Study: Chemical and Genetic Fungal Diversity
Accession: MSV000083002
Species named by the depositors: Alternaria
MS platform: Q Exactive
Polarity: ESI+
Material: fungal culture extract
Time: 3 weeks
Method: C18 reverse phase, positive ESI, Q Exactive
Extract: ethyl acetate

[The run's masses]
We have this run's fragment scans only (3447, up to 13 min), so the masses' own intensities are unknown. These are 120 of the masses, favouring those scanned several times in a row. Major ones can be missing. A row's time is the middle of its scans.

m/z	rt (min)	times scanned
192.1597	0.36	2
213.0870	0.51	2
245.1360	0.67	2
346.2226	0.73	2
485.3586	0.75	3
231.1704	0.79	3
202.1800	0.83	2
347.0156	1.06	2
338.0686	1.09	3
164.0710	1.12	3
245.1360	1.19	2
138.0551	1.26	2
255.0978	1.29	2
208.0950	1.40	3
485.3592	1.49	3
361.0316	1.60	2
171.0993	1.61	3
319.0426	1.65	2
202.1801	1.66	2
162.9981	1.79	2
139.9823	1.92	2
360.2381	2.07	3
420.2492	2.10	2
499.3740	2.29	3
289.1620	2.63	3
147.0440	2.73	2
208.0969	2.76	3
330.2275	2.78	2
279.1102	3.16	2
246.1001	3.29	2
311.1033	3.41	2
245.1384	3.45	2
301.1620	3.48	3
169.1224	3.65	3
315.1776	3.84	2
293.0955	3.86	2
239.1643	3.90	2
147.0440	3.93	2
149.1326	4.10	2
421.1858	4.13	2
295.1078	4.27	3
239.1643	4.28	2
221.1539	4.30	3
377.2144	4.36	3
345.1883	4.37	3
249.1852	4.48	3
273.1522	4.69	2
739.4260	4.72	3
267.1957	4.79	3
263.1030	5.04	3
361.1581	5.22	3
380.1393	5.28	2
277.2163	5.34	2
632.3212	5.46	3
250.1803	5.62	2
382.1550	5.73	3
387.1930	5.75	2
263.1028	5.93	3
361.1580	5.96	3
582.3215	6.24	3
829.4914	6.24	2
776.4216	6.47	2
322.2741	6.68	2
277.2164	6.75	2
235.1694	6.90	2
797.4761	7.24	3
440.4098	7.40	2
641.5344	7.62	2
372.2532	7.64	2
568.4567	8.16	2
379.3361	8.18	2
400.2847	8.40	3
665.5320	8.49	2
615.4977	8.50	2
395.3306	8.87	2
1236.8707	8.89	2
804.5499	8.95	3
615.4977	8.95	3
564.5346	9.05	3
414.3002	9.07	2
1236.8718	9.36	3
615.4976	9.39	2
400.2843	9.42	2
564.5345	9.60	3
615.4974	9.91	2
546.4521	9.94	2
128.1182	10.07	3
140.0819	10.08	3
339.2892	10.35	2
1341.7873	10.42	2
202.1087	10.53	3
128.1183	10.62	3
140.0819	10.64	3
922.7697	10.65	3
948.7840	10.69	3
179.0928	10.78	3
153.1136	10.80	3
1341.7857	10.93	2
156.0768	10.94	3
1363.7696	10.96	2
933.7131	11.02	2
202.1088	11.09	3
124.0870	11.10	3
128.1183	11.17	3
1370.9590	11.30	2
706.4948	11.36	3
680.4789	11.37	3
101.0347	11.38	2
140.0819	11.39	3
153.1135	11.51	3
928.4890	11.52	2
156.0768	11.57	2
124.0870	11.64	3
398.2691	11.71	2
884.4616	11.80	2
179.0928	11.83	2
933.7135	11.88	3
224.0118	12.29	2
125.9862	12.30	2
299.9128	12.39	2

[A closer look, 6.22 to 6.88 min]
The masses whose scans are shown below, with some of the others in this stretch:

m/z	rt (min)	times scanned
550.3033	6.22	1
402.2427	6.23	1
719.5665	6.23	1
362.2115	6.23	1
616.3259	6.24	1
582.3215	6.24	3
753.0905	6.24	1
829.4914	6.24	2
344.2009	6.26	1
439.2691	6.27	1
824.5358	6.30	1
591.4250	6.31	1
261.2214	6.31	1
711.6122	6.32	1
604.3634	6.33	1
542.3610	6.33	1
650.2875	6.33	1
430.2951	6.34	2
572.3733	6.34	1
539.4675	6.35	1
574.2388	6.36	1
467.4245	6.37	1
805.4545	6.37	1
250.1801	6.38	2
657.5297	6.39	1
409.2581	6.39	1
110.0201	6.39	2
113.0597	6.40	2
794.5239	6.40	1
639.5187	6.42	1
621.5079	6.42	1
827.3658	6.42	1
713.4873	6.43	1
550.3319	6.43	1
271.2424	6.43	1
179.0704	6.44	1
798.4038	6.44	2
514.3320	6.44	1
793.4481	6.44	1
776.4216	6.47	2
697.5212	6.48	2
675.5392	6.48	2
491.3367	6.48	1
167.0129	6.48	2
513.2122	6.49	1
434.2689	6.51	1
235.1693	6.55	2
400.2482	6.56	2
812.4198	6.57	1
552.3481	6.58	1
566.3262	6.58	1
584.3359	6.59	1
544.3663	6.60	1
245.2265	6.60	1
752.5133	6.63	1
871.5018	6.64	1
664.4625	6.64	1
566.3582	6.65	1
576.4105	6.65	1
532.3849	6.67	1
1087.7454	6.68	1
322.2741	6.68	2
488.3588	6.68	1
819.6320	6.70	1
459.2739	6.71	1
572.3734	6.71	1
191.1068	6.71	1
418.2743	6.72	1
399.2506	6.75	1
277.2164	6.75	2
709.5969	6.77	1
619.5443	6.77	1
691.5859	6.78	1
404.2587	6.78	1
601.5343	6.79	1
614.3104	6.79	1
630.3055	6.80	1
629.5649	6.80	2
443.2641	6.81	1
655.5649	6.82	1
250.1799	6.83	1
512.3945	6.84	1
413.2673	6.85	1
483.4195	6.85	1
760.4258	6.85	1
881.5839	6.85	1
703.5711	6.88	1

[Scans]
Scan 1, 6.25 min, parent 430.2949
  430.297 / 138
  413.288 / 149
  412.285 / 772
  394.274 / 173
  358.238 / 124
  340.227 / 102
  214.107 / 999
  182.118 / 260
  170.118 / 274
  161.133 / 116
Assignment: C26H39NO4, [M+H]+, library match (level 2). SMILES CC(CC)c1c(O)c(C(=O)C2C3C(C)CC(C)CC3C=CC2C2(C)OC2C)c(O)n1C.
Peaks:
161.133 C12H17+
170.118 C9H16NO2+
182.118 C10H16NO2+
214.107 C10H16NO4+
340.227 C22H30NO2+
358.238 C22H32NO3+
394.274 C26H36NO2+
412.285 C26H38NO3+
430.297 C26H40NO4+ (precursor)

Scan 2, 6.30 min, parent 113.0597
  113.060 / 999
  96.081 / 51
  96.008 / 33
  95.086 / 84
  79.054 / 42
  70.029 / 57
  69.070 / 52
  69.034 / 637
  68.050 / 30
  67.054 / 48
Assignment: [M+H-H2O]+ of C6H10O3; best candidate, uncertain: (Hydroxyethyl)methacrylate, C=C(C)C(=O)OCCO.
Peaks:
67.054 C5H7+
69.034 C4H5O+
69.070 C5H9+
113.060 C6H9O2+ (precursor)
Ranked candidates for C6H10O3 [M+H-H2O]+:
(Hydroxyethyl)methacrylate, C=C(C)C(=O)OCCO: 0.66
none of these: 0.34

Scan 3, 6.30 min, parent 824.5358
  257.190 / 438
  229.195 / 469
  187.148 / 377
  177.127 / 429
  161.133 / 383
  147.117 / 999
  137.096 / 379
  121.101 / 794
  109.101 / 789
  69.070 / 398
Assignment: Tentatively CCC(C)CC(C)CC(C)C(OC1OC(CO)C(O)C(O)C1O)C(C)C=C(C)C(O)C(C)C=C(C)C(O)C(C)C=C(C)C(=O)OCC(O)C(O)C(O)C(O)CO or a related isomer (C41H74O15, [M+NH4]+).
Peaks:
69.070 C5H9+
109.101 C8H13+
121.101 C9H13+
137.096 C9H13O+
147.117 C11H15+
161.133 C12H17+
177.127 C12H17O+
187.148 C14H19+
229.195 C17H25+
257.190 C18H25O+

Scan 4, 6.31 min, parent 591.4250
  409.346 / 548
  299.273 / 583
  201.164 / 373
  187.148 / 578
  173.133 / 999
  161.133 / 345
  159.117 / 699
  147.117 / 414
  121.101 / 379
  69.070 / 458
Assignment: The ion is C35H59O7+.
Peaks:
69.070 C5H9+
121.101 C9H13+
147.117 C11H15+
159.117 C12H15+
161.133 C12H17+
173.133 C13H17+
187.148 C14H19+
201.164 C15H21+
299.273 C22H35+
409.346 C29H45O+

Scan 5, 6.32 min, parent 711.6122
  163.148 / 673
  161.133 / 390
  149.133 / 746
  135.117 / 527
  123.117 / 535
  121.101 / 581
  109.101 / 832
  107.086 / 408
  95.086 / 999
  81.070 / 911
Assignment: Candidate ion formulas, none certain: C43H83O7+ 0.58. If right, neutral C43H82O7, [M+H]+. If C43H83O7+: fragment formulas: 163.148 C12H19+, 161.133 C12H17+, 149.133 C11H17+, 135.117 C10H15+, 123.117 C9H15+, 121.101 C9H13+, 109.101 C8H13+, 107.086 C8H11+, 95.086 C7H11+, 81.070 C6H9+. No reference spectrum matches.

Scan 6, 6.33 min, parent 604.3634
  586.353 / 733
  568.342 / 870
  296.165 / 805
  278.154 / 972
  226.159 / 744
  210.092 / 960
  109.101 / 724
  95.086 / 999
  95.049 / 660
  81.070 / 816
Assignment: Best ion formula, uncertain: C37H50NO6+.
Peaks:
81.070 C6H9+
95.049 C6H7O+
95.086 C7H11+
109.101 C8H13+
210.092 C14H12NO+
226.159 C16H20N+
278.154 C19H20NO+
296.165 C19H22NO2+
568.342 C37H46NO4+
586.353 C37H48NO5+

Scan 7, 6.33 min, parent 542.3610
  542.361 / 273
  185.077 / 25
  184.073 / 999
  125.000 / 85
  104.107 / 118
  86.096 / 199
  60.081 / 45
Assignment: The ion is C29H53NO6P+.
Peaks:
60.081 C3H10N+
86.096 C5H12N+
104.107 C5H14NO+
125.000 C2H6O4P+
184.073 C5H15NO4P+
542.361 C29H53NO6P+ (precursor)
Ranked candidates for C29H53NO6P [M]+:
CCCCCC=CCC=CCC=CCC=CCCCC(=O)OC(CC)COP(=O)(O)OCC[N+](C)(C)C: 0.10
CC(CCC(=O)O)C1CCC2C3CCC4CC(OP(=O)(O)OCC[N+](C)(C)C)CCC4(C)C3CCC12C: 0.04
none of these: 0.86

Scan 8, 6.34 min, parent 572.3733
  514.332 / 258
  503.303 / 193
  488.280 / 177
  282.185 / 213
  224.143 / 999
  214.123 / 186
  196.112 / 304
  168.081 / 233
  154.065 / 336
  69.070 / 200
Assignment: Candidate ion formulas, none certain: C37H50NO4+ 0.67. If C37H50NO4+: assigned product ions: 514.332 C34H44NO3+, 488.280 C31H38NO4+, 282.185 C19H24NO+, 224.143 C16H18N+, 214.123 C14H16NO+, 196.112 C14H14N+, 168.081 C12H10N+, 154.065 C11H8N+, 69.070 C5H9+. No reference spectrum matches.

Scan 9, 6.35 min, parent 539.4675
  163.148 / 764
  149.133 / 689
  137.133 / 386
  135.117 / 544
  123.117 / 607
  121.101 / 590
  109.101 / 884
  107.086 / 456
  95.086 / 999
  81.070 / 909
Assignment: Level 4: C33H62O5 | [M+H]+.
Peaks:
81.070 C6H9+
95.086 C7H11+
107.086 C8H11+
109.101 C8H13+
121.101 C9H13+
123.117 C9H15+
135.117 C10H15+
137.133 C10H17+
149.133 C11H17+
163.148 C12H19+

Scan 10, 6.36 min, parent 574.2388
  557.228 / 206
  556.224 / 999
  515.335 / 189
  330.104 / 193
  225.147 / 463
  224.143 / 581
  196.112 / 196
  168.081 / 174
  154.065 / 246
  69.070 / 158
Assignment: Low-mass fragments fit 69.070 C5H9+. Formula: undetermined. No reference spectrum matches.

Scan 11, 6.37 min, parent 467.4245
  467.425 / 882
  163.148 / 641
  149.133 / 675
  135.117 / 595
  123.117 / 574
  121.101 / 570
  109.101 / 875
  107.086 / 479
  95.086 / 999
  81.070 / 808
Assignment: The ion is C33H55O+.
Peaks:
81.070 C6H9+
95.086 C7H11+
107.086 C8H11+
109.101 C8H13+
121.101 C9H13+
123.117 C9H15+
135.117 C10H15+
149.133 C11H17+
163.148 C12H19+
467.425 C33H55O+ (precursor)

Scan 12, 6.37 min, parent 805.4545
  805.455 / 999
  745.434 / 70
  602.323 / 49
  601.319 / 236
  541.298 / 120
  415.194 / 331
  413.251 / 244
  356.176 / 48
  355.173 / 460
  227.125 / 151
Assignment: Precursor loses C2H4O2 to 745.434. Formula: undetermined. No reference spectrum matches.

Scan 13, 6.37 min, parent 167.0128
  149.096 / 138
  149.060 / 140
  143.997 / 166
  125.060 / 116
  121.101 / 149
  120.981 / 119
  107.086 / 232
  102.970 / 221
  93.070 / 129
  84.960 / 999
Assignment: Probably not a sample metabolite as such: calcium adduct ion, CaC5H7N2O2+.

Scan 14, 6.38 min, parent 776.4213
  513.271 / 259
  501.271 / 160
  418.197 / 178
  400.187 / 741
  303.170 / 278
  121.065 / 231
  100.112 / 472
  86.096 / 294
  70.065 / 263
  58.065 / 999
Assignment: Ion C42H58N5O9+, likely [M+H]+ of C42H57N5O9; structure open.
Peaks:
58.065 C3H8N+
70.065 C4H8N+
86.096 C5H12N+
100.112 C6H14N+
121.065 C8H9O+
303.170 C17H23N2O3+
400.187 C21H26N3O5+
418.197 C21H28N3O6+
501.271 C26H37N4O6+
513.271 C27H37N4O6+

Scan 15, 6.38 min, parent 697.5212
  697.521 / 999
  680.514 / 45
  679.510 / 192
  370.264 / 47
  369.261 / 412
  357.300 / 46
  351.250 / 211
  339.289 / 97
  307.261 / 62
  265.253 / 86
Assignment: Precursor loses H2O to 679.510. Candidate ion formulas, none certain: C38H74NaO9+ 0.61. If right, neutral C38H74O9, [M+Na]+. If C38H74NaO9+: peaks explained: 679.510 C38H72NaO8+, 369.261 C19H38NaO5+, 357.300 C21H41O4+, 351.250 C19H36NaO4+, 339.289 C21H39O3+, 307.261 C18H36NaO2+, 265.253 C18H33O+. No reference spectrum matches.

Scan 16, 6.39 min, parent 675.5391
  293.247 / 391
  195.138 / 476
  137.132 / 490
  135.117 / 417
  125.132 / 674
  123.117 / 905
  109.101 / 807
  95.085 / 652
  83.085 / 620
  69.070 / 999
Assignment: Low-mass fragments fit 137.132 C10H17+, 135.117 C10H15+, 125.132 C9H17+, 123.117 C9H15+, 109.101 C8H13+, 95.085 C7H11+, 83.085 C6H11+, 69.070 C5H9+. Candidate ion formulas, none certain: C38H75O9+ 0.36. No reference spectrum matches.

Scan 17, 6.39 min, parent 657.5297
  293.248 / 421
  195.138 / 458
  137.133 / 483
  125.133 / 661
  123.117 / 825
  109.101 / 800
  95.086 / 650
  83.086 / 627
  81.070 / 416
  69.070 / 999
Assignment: Best ion formula, uncertain: C38H73O8+. This ion alone may not settle the call.
Peaks:
69.070 C5H9+
81.070 C6H9+
83.086 C6H11+
95.086 C7H11+
109.101 C8H13+
123.117 C9H15+
125.133 C9H17+
137.133 C10H17+
195.138 C12H19O2+
293.248 C19H33O2+

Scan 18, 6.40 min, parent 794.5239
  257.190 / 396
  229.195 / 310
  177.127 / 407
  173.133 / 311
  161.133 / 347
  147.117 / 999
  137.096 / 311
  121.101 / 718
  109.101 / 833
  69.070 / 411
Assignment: Tentatively Roselipin 1B, CCC(C)CC(C)CC(C)C(OC1OC(CO)C(O)C(O)C1O)C(C)C=C(C)C(O)C(C)C=C(C)C(O)C(C)C=C(C)C(=O)OCC(O)C(O)C(O)CO or a related isomer (C40H72O14, [M+NH4]+).
Peaks:
69.070 C5H9+
109.101 C8H13+
121.101 C9H13+
137.096 C9H13O+
147.117 C11H15+
161.133 C12H17+
173.133 C13H17+
177.127 C12H17O+
229.195 C17H25+
257.190 C18H25O+
Ranked candidates for C40H72O14 [M+NH4]+:
Roselipin 1B, CCC(C)CC(C)CC(C)C(OC1OC(CO)C(O)C(O)C1O)C(C)C=C(C)C(O)C(C)C=C(C)C(O)C(C)C=C(C)C(=O)OCC(O)C(O)C(O)CO: 0.35
CCC(C)CC(C)CC(C)C(OC1OC(CO)C(O)C(O)C1O)C(C)C=C(C)CC(C)(O)C=C(C)C(O)C(C)C=C(C)C(=O)OCC(O)C(O)C(O)CO: 0.04
none of these: 0.61

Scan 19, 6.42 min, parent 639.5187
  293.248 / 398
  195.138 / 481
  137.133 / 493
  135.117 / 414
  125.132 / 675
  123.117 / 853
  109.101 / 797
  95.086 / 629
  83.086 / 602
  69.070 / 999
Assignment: Best ion formula, uncertain: C38H71O7+. This ion alone may not settle the call.
Peaks:
69.070 C5H9+
83.086 C6H11+
95.086 C7H11+
109.101 C8H13+
123.117 C9H15+
125.132 C9H17+
135.117 C10H15+
137.133 C10H17+
195.138 C12H19O2+
293.248 C19H33O2+

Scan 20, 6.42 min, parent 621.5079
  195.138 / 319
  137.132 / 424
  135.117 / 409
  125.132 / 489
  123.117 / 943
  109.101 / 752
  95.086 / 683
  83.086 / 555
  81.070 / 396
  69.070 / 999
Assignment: Best ion formula, uncertain: C38H69O6+.
Peaks:
69.070 C5H9+
81.070 C6H9+
83.086 C6H11+
95.086 C7H11+
109.101 C8H13+
123.117 C9H15+
125.132 C9H17+
135.117 C10H15+
137.132 C10H17+
195.138 C12H19O2+

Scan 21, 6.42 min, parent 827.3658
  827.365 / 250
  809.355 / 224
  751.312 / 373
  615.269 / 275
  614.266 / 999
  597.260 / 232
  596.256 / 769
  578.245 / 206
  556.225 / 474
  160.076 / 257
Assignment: Precursor loses H2O to 809.355. Formula: undetermined. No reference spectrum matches.

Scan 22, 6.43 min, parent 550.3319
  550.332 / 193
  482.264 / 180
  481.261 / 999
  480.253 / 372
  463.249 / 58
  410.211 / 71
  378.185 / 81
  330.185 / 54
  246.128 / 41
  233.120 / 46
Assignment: Candidate ion formulas, none certain: C29H48N3O5S+ 0.18. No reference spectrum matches.

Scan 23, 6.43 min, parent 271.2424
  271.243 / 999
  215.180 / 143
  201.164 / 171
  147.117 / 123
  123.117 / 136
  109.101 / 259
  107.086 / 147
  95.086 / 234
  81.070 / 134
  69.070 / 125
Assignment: The ion is C20H31+.
Peaks:
69.070 C5H9+
81.070 C6H9+
95.086 C7H11+
107.086 C8H11+
109.101 C8H13+
123.117 C9H15+
147.117 C11H15+
201.164 C15H21+
215.180 C16H23+
271.243 C20H31+ (precursor)

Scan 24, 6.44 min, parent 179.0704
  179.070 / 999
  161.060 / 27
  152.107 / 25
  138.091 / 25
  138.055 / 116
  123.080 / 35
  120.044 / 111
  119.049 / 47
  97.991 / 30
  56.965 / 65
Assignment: The ion is C10H11O3+. This scan alone may not settle the call.

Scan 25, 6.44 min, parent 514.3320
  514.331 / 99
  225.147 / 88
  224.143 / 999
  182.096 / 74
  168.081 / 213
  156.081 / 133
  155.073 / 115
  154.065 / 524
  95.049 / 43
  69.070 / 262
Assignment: Candidate ion formulas, none certain: C34H44NO3+ 0.88. If C34H44NO3+: fragment formulas: 224.143 C16H18N+, 182.096 C13H12N+, 168.081 C12H10N+, 156.081 C11H10N+, 154.065 C11H8N+, 95.049 C6H7O+, 69.070 C5H9+. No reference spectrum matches.

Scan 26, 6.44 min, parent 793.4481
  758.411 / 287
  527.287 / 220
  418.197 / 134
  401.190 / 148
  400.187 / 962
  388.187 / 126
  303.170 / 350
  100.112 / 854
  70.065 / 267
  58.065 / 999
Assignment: Elutes with scan 14, and the two masses fit one molecule, C42H57N5O9, as [M+H]+ there and [M+NH4]+ here. That would make the ion C42H61N6O9+.
Peaks:
58.065 C3H8N+
70.065 C4H8N+
100.112 C6H14N+
303.170 C17H23N2O3+
388.187 C20H26N3O5+
400.187 C21H26N3O5+
418.197 C21H28N3O6+
527.287 C28H39N4O6+
758.411 C42H56N5O8+

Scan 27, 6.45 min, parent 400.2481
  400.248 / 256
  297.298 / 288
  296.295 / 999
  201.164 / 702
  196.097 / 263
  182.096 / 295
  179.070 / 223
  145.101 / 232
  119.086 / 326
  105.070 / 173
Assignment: Ion C24H34NO4+, likely [M+H]+ of C24H33NO4; structure open.
Peaks:
105.070 C8H9+
119.086 C9H11+
145.101 C11H13+
179.070 C10H11O3+
182.096 C13H12N+
196.097 C10H14NO3+
201.164 C15H21+
400.248 C24H34NO4+ (precursor)
Ranked candidates for C24H33NO4 [M+H]+:
CC=CC=CC1C=CC2CC(C)CCC2C1(C)C(=O)C1C(=O)NC(C(C)O)C1=O: 0.26
CC=CC=CC1C=CC2CC(C)CCC2C1(C)C(O)=C1C(=O)C(CO)N(C)C1=O: 0.16
none of these: 0.58

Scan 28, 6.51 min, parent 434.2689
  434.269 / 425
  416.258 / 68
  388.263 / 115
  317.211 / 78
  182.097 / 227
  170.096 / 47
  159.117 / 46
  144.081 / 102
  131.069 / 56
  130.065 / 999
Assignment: Ion C28H36NO3+, likely [M+H]+ of C28H35NO3; structure open.
Peaks:
130.065 C9H8N+
144.081 C10H10N+
159.117 C12H15+
170.096 C12H12N+
182.097 C13H12N+
317.211 C20H29O3+
388.263 C27H34NO+
416.258 C28H34NO2+
434.269 C28H36NO3+ (precursor)

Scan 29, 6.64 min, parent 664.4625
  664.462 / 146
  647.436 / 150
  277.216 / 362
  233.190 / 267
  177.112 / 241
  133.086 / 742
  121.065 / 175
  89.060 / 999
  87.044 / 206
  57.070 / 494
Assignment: The ion is C34H66NO11+.
Peaks:
57.070 C4H9+
87.044 C4H7O2+
89.060 C4H9O2+
121.065 C8H9O+
133.086 C6H13O3+
177.112 C8H17O4+
233.190 C16H25O+
277.216 C18H29O2+
647.436 C34H63O11+
664.462 C34H66NO11+ (precursor)

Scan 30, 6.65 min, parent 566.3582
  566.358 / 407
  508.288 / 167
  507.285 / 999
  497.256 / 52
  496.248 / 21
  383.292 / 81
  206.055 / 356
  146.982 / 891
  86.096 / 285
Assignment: The ion is C29H54NNaO6P+. This ion alone may not settle the call.
Peaks:
86.096 C5H12N+
146.982 C2H5NaO4P+
206.055 C5H14NNaO4P+
507.285 C26H45NaO6P+
566.358 C29H54NNaO6P+ (precursor)

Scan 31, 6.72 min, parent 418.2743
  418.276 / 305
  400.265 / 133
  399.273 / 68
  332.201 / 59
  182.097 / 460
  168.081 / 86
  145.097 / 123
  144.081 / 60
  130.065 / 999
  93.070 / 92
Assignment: The ion is C28H36NO2+.
Peaks:
93.070 C7H9+
130.065 C9H8N+
144.081 C10H10N+
168.081 C12H10N+
182.097 C13H12N+
332.201 C23H26NO+
400.265 C28H34NO+
418.276 C28H36NO2+ (precursor)

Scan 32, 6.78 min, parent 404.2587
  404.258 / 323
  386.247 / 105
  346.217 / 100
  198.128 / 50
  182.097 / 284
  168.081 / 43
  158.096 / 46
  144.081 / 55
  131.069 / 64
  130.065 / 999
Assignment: The ion is C27H34NO2+.
Peaks:
130.065 C9H8N+
144.081 C10H10N+
158.096 C11H12N+
168.081 C12H10N+
182.097 C13H12N+
198.128 C14H16N+
346.217 C24H28NO+
386.247 C27H32NO+
404.258 C27H34NO2+ (precursor)

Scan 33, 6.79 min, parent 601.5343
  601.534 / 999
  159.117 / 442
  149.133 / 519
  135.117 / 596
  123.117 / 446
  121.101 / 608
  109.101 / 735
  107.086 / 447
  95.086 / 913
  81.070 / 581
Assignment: Formula only (level 4): ion C43H69O+; adduct uncertain.
Peaks:
81.070 C6H9+
95.086 C7H11+
107.086 C8H11+
109.101 C8H13+
121.101 C9H13+
123.117 C9H15+
135.117 C10H15+
149.133 C11H17+
159.117 C12H15+
601.534 C43H69O+ (precursor)

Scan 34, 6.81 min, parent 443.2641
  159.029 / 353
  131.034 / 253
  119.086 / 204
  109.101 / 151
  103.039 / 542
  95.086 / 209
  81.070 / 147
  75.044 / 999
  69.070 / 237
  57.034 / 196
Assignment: Best ion formula, uncertain: C23H39O8+.
Peaks:
57.034 C3H5O+
69.070 C5H9+
75.044 C3H7O2+
81.070 C6H9+
95.086 C7H11+
103.039 C4H7O3+
109.101 C8H13+
119.086 C9H11+
131.034 C5H7O4+
159.029 C6H7O5+

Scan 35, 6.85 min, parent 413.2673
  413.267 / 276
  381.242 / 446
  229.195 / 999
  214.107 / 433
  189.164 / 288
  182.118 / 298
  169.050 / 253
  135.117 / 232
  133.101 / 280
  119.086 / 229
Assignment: The ion is C26H37O4+.
Peaks:
119.086 C9H11+
133.101 C10H13+
135.117 C10H15+
169.050 C8H9O4+
189.164 C14H21+
229.195 C17H25+
381.242 C25H33O3+
413.267 C26H37O4+ (precursor)

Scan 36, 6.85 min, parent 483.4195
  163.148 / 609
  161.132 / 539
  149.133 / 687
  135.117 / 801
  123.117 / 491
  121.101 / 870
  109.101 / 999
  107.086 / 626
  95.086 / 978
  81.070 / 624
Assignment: The ion is C33H55O2+.
Peaks:
81.070 C6H9+
95.086 C7H11+
107.086 C8H11+
109.101 C8H13+
121.101 C9H13+
123.117 C9H15+
135.117 C10H15+
149.133 C11H17+
161.132 C12H17+
163.148 C12H19+

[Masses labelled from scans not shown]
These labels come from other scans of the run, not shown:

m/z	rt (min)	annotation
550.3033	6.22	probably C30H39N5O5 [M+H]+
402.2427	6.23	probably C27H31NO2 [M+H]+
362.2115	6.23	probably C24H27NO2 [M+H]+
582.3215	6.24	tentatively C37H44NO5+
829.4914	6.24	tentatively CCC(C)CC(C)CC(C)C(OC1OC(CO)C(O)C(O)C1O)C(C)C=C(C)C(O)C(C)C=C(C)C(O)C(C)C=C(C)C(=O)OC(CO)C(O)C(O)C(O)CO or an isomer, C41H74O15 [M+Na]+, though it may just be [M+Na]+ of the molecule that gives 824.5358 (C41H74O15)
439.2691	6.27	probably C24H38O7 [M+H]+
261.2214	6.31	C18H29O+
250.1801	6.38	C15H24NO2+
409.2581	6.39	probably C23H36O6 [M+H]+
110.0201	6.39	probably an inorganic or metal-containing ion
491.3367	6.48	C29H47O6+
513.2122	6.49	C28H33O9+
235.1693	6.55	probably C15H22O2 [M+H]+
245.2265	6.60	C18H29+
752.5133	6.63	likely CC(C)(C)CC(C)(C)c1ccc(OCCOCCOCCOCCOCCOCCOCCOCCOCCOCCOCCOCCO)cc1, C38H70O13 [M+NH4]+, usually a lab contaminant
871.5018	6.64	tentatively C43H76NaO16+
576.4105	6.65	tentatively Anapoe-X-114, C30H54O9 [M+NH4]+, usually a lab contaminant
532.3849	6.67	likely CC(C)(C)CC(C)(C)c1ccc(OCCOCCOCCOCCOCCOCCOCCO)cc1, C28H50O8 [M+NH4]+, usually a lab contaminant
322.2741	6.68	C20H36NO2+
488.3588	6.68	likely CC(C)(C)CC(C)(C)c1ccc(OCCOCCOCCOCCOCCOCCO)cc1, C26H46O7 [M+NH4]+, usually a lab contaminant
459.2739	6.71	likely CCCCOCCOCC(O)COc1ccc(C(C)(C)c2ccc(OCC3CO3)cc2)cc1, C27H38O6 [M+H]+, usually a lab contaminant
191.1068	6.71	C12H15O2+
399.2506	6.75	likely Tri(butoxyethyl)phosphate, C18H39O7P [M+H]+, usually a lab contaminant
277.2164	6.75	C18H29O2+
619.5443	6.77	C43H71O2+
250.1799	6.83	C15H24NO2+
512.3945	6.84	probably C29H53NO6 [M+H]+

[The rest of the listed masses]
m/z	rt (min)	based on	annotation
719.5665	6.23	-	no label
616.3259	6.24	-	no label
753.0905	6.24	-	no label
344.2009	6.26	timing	probably [M+H-H2O]+ of the molecule that gives 362.2115 (C24H27NO2)
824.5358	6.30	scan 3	tentatively CCC(C)CC(C)CC(C)C(OC1OC(CO)C(O)C(O)C1O)C(C)C=C(C)C(O)C(C)C=C(C)C(O)C(C)C=C(C)C(=O)OCC(O)C(O)C(O)C(O)CO or an isomer, C41H74O15 [M+NH4]+
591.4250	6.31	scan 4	C35H59O7+
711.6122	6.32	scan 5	no label
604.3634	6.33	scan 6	tentatively C37H50NO6+
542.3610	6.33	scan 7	C29H53NO6P+
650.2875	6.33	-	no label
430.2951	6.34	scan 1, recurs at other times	putatively CCC(C)c1c(O)c(C(=O)C2C3C(C)CC(C)CC3C=CC2C2(C)OC2C)c(O)n1C, C26H39NO4 [M+H]+ (perhaps background, or a peak's tail)
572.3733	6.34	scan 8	no label
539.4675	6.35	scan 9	probably C33H62O5 [M+H]+
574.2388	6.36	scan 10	no label
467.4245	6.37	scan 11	C33H55O+
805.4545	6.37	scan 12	no label
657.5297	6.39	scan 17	tentatively C38H73O8+
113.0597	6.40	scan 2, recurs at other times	tentatively (Hydroxyethyl)methacrylate, C6H10O3 [M+H-H2O]+, usually a lab contaminant (perhaps background, or a peak's tail)
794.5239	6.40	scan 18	tentatively Roselipin 1B or an isomer, C40H72O14 [M+NH4]+
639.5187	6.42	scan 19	tentatively C38H71O7+
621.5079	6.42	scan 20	tentatively C38H69O6+
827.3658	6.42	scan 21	no label
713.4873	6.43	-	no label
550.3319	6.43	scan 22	no label
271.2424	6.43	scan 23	C20H31+
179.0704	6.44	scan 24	probably C10H11O3+
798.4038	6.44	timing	probably [M+Na]+ of the molecule that gives 776.4216 (C42H57N5O9)
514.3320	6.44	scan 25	no label
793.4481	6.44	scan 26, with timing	probably [M+NH4]+ of the molecule that gives 776.4216 (C42H57N5O9)
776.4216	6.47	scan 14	probably C42H57N5O9 [M+H]+
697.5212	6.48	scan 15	no label
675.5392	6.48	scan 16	no label
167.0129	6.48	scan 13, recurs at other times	probably a calcium adduct ion (perhaps background, or a peak's tail)
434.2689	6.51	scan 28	probably C28H35NO3 [M+H]+
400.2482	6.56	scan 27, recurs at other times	probably C24H33NO4 [M+H]+ (perhaps background, or a peak's tail)
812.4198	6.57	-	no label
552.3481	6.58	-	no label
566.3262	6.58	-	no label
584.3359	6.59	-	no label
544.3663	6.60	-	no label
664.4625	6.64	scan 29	C34H66NO11+
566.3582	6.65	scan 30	probably C29H54NNaO6P+
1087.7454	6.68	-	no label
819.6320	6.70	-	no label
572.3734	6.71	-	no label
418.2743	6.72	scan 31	C28H36NO2+
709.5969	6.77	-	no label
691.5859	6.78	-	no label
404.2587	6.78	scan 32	C27H34NO2+
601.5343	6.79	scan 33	C43H69O+
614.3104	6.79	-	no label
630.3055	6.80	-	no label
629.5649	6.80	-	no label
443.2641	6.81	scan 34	tentatively C23H39O8+
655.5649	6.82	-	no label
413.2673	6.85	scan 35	C26H37O4+
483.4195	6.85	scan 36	C33H55O2+
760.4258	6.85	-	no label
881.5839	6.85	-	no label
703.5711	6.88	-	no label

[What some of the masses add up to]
- At 6.23 min, 2 masses probably come from one molecule, C24H27NO2: 362.2115 [M+H]+ and 344.2009 [M+H-H2O]+.
- At 6.47 min, 3 masses probably come from one molecule, C42H57N5O9: 776.4216 [M+H]+, 798.4038 [M+Na]+ and 793.4481 [M+NH4]+.